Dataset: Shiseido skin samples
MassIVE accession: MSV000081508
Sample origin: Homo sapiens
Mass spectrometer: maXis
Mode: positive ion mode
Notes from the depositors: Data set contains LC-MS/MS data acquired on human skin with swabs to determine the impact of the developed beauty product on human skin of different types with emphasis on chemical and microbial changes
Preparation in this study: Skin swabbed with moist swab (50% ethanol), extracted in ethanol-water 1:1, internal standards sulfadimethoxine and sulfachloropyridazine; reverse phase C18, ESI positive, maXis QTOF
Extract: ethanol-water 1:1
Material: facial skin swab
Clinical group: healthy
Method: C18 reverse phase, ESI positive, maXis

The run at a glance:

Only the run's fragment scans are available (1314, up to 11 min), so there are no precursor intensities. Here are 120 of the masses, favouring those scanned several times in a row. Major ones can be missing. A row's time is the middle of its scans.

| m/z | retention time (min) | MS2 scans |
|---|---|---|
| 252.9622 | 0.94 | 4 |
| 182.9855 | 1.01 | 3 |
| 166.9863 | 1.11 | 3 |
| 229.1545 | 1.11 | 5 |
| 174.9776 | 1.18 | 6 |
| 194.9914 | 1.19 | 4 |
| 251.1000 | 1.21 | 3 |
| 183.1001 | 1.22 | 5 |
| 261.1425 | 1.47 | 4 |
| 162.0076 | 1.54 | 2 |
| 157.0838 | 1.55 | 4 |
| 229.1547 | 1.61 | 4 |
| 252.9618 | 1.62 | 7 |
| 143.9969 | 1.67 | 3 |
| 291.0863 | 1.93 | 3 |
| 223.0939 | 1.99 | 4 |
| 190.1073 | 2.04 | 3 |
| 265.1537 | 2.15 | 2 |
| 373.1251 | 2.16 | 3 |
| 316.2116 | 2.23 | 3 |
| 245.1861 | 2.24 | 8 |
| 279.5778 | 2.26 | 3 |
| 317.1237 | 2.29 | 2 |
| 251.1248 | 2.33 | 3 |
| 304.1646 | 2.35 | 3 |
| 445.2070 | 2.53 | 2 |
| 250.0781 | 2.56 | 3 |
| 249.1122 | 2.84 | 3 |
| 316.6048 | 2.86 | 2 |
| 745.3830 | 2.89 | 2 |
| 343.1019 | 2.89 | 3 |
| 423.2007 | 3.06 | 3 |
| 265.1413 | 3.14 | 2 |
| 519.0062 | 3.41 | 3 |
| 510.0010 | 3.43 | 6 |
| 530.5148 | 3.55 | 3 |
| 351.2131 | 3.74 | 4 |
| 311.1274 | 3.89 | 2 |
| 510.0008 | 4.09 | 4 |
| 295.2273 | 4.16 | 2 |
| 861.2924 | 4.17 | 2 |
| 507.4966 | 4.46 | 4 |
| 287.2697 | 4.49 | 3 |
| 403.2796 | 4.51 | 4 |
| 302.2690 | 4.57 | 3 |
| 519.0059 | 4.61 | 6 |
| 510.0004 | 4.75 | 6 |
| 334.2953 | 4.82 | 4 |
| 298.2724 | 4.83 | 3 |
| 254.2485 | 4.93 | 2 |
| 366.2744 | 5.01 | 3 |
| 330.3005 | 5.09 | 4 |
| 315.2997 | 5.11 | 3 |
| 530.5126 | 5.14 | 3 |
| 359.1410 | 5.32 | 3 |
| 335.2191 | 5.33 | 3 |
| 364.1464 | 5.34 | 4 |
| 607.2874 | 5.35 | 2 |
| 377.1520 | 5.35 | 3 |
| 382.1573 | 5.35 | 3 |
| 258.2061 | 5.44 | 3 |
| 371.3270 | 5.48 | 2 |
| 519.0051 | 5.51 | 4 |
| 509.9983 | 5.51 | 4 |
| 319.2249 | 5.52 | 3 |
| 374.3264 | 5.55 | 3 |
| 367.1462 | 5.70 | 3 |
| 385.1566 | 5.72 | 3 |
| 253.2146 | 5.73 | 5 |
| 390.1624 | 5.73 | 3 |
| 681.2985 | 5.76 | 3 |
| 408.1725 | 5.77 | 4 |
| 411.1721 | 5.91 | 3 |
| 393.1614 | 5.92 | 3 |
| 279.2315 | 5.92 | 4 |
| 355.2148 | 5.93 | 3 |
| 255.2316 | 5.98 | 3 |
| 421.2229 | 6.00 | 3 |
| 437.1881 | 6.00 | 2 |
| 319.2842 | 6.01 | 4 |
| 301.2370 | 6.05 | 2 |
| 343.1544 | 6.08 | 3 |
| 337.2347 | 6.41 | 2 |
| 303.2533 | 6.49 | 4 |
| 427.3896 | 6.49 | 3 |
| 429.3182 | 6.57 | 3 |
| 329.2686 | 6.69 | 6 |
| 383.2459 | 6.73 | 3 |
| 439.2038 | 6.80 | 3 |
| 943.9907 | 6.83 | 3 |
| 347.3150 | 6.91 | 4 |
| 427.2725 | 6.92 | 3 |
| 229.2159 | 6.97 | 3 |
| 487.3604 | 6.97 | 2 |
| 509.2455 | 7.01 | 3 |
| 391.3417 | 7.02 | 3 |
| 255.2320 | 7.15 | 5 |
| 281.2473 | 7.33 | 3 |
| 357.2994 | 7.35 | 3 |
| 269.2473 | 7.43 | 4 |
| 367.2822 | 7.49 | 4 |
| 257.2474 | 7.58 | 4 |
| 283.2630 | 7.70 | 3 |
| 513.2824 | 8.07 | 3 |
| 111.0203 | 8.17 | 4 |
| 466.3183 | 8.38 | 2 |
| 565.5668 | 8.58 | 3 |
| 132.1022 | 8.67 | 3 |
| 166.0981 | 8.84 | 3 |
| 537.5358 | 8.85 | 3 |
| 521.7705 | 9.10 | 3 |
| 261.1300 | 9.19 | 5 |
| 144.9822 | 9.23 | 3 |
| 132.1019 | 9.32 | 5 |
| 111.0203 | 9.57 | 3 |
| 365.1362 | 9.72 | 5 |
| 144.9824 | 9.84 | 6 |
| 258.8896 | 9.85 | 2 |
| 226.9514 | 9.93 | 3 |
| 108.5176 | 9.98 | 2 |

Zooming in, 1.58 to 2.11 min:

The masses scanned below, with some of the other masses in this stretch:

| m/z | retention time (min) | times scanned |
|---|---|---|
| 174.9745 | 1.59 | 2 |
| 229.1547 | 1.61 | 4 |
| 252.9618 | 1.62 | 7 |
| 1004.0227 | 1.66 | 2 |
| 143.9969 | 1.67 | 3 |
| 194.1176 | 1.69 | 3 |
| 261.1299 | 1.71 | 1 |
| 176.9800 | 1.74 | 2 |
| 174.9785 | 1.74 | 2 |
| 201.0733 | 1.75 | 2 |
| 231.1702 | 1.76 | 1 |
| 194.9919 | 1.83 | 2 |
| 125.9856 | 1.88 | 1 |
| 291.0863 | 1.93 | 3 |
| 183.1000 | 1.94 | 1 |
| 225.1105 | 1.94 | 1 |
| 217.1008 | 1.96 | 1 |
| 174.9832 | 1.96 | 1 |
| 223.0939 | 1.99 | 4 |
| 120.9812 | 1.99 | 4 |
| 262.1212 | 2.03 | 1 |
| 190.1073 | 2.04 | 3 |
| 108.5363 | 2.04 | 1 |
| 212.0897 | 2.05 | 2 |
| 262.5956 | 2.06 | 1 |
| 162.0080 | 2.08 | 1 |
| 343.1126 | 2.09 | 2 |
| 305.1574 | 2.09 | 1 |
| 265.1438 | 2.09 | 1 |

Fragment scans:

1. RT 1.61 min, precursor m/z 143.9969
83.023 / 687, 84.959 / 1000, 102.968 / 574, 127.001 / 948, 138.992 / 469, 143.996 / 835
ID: Reads as inorganic or metal-containing ion. This scan alone may not settle the call. (p = 0.74)

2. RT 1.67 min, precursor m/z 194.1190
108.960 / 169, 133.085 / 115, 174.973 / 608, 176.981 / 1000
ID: Tentative composition C11H16NO2+. This scan alone may not settle the call. Much of the strong signal is not assigned to this ion.

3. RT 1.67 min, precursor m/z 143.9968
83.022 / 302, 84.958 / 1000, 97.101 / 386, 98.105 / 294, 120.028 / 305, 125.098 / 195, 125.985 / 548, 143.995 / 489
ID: Likely calcium adduct ion: CaC3H6NO3+. This scan alone may not settle the call. (p = 0.69)

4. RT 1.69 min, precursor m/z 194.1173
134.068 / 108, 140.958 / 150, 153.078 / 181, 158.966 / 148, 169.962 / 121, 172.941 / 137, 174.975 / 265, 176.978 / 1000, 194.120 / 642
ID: Composition C11H16NO2+; not identified further. This scan alone may not settle the call. Much of the strong signal is not assigned to this ion.

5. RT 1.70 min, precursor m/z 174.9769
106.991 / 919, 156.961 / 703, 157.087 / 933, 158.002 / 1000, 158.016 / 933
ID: Reads as inorganic or metal-containing ion. This scan alone may not settle the call. (p = 0.74)

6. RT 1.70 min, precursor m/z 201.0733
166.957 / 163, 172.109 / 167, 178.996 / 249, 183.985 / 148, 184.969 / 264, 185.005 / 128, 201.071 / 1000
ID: Reads as inorganic or metal-containing ion. This scan alone may not settle the call. (p = 0.72)

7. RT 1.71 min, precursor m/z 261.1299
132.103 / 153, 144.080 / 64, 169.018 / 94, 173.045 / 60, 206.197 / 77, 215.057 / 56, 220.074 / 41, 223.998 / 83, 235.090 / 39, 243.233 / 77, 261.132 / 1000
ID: Tentative composition C10H22NaO6+. This ion alone may not settle the call.

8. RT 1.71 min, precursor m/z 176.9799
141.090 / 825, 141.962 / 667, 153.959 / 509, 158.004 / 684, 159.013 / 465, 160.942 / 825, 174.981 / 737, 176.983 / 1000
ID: Reads as inorganic or metal-containing ion. This scan alone may not settle the call. (p = 0.77)

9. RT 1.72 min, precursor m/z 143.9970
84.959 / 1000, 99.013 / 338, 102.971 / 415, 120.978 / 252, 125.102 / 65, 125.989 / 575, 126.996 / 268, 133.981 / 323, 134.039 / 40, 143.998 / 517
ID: Reads as inorganic or metal-containing ion. (p = 0.80)

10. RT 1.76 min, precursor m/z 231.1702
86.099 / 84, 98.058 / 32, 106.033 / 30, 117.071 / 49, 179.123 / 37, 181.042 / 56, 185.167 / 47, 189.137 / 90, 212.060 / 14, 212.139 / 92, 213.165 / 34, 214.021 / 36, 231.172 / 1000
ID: Tentative composition C11H23N2O3+. This scan alone may not settle the call.

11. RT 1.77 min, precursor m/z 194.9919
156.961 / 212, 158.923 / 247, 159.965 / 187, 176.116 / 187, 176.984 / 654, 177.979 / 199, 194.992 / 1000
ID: Composition C6H4NaO6+; not identified further. This scan alone may not settle the call.

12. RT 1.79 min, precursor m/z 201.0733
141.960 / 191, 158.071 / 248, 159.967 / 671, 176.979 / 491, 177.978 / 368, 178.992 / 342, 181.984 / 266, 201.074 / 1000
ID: Reads as inorganic or metal-containing ion. This scan alone may not settle the call. (p = 0.72)

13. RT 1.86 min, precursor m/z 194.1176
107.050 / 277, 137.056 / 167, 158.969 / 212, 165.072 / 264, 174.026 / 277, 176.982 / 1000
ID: Composition C11H16NO2+; not identified further. This scan alone may not settle the call. Much of the strong signal is not assigned to this ion.

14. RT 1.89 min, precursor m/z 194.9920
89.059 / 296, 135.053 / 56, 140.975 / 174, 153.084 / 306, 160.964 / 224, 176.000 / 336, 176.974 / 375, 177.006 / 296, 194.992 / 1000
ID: Composition C6H4NaO6+; not identified further. This scan alone may not settle the call.

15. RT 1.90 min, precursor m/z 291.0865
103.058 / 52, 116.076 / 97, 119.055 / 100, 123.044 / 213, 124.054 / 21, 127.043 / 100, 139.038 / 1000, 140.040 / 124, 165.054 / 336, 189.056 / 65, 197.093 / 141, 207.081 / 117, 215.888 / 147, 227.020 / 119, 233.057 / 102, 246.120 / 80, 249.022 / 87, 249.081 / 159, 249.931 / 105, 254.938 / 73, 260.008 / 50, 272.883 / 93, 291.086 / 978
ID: C15H15O6+; most likely C15H14O6 as [M+H]+. No structure assigned. (p = 0.87).
Peak assignments: 291.086 C15H15O6+ precursor | 189.056 C11H9O3+ (C4H6O3 lost) | 165.054 C9H9O3+ (C6H6O3 lost) | 139.038 C7H7O3+ (C8H8O3 lost) | 123.044 C7H7O2+ (C8H8O4 lost)
Candidates for C15H14O6 [M+H]+, with the chance of each: epicatechin, Oc1cc(O)c2c(c1)OC(c1ccc(O)c(O)c1)C(O)C2 (0.29) | Robinetinidol, Oc1ccc2c(c1)OC(c1cc(O)c(O)c(O)c1)C(O)C2 (0.04) | something else (0.67)

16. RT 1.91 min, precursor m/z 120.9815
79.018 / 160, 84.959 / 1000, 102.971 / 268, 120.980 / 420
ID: Reads as inorganic or metal-containing ion. This scan alone may not settle the call. (p = 0.78)

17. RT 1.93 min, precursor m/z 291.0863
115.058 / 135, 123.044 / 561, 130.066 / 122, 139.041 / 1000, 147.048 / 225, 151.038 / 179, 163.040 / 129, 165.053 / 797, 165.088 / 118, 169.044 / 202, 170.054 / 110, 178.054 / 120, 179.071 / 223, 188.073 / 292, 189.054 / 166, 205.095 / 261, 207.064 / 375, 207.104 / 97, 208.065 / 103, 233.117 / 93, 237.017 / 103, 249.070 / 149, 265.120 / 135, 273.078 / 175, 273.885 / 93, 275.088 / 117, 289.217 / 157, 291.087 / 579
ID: C15H15O6+; most likely C15H14O6 as [M+H]+. No structure assigned. (p = 0.82).
Peak assignments: 291.087 C15H15O6+ precursor | 273.078 C15H13O5+ (H2O lost) | 207.104 C12H15O3+ (C3O3 lost) | 207.064 C11H11O4+ (C4H4O2 lost) | 189.054 C11H9O3+ (C4H6O3 lost) | 179.071 C10H11O3+ (C5H4O3 lost) | 165.053 C9H9O3+ (C6H6O3 lost) | 163.040 C9H7O3+ (C6H8O3 lost) | 151.038 C8H7O3+ (C7H8O3 lost) | 139.041 C7H7O3+ (C8H8O3 lost) | 123.044 C7H7O2+ (C8H8O4 lost)
Candidates for C15H14O6 [M+H]+, with the chance of each: epicatechin, Oc1cc(O)c2c(c1)OC(c1ccc(O)c(O)c1)C(O)C2 (0.29) | 3`,4,4`,5,7-Pentahydroxyflavan, Oc1cc(O)c2c(c1)OC(c1ccc(O)c(O)c1)CC2O (0.08) | 2-(2,3-dihydroxyphenyl)-3,4-dihydro-2H-chromene-3,5,7-triol, Oc1cc(O)c2c(c1)OC(c1cccc(O)c1O)C(O)C2 (0.06) | something else (0.57)

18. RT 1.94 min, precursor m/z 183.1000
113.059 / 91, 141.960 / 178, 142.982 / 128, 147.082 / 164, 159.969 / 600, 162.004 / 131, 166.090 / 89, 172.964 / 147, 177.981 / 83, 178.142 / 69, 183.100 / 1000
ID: Tentative composition C10H15O3+. This scan alone may not settle the call.

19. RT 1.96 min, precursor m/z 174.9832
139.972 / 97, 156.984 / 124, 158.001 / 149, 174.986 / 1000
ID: Likely iron adduct ion: FeC6H8ONa+. This scan alone may not settle the call. (p = 0.71)

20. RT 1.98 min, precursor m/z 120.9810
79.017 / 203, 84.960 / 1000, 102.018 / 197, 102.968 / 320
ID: Reads as inorganic or metal-containing ion. This scan alone may not settle the call. (p = 0.76)

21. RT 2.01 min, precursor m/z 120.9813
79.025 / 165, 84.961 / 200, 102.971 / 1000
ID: Reads as inorganic or metal-containing ion. This scan alone may not settle the call. (p = 0.77)

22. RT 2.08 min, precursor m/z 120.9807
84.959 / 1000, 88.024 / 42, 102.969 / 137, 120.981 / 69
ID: Reads as inorganic or metal-containing ion. This scan alone may not settle the call. (p = 0.76)

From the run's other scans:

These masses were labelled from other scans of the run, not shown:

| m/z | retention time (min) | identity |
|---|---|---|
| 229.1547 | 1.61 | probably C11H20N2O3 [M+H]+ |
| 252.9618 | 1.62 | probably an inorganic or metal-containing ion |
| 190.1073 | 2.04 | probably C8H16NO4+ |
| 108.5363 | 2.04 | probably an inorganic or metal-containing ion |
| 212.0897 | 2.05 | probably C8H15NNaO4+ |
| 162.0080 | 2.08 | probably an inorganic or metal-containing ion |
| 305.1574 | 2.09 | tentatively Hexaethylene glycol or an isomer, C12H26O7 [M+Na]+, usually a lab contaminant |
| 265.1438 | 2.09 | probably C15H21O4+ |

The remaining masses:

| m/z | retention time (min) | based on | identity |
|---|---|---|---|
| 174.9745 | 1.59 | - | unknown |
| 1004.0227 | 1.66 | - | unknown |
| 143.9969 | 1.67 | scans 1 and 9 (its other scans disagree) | probably an inorganic or metal-containing ion |
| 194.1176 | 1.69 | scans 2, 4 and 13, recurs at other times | tentatively C11H16NO2+ (the spectrum may be mixed) (perhaps background, or a peak's tail) |
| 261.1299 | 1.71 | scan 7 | tentatively C10H22NaO6+ |
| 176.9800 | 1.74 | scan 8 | probably an inorganic or metal-containing ion |
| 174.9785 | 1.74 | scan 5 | probably an inorganic or metal-containing ion |
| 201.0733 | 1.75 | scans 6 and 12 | probably an inorganic or metal-containing ion |
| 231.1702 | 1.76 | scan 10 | tentatively C11H23N2O3+ |
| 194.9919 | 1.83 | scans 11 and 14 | probably C6H4NaO6+ |
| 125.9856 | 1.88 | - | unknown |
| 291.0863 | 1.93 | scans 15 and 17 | probably C15H14O6 [M+H]+ |
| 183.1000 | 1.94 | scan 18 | tentatively C10H15O3+ |
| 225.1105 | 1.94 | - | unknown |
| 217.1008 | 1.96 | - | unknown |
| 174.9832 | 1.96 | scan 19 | probably an iron adduct ion |
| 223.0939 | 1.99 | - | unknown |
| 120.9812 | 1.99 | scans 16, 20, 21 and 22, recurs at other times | probably an inorganic or metal-containing ion (perhaps background, or a peak's tail) |
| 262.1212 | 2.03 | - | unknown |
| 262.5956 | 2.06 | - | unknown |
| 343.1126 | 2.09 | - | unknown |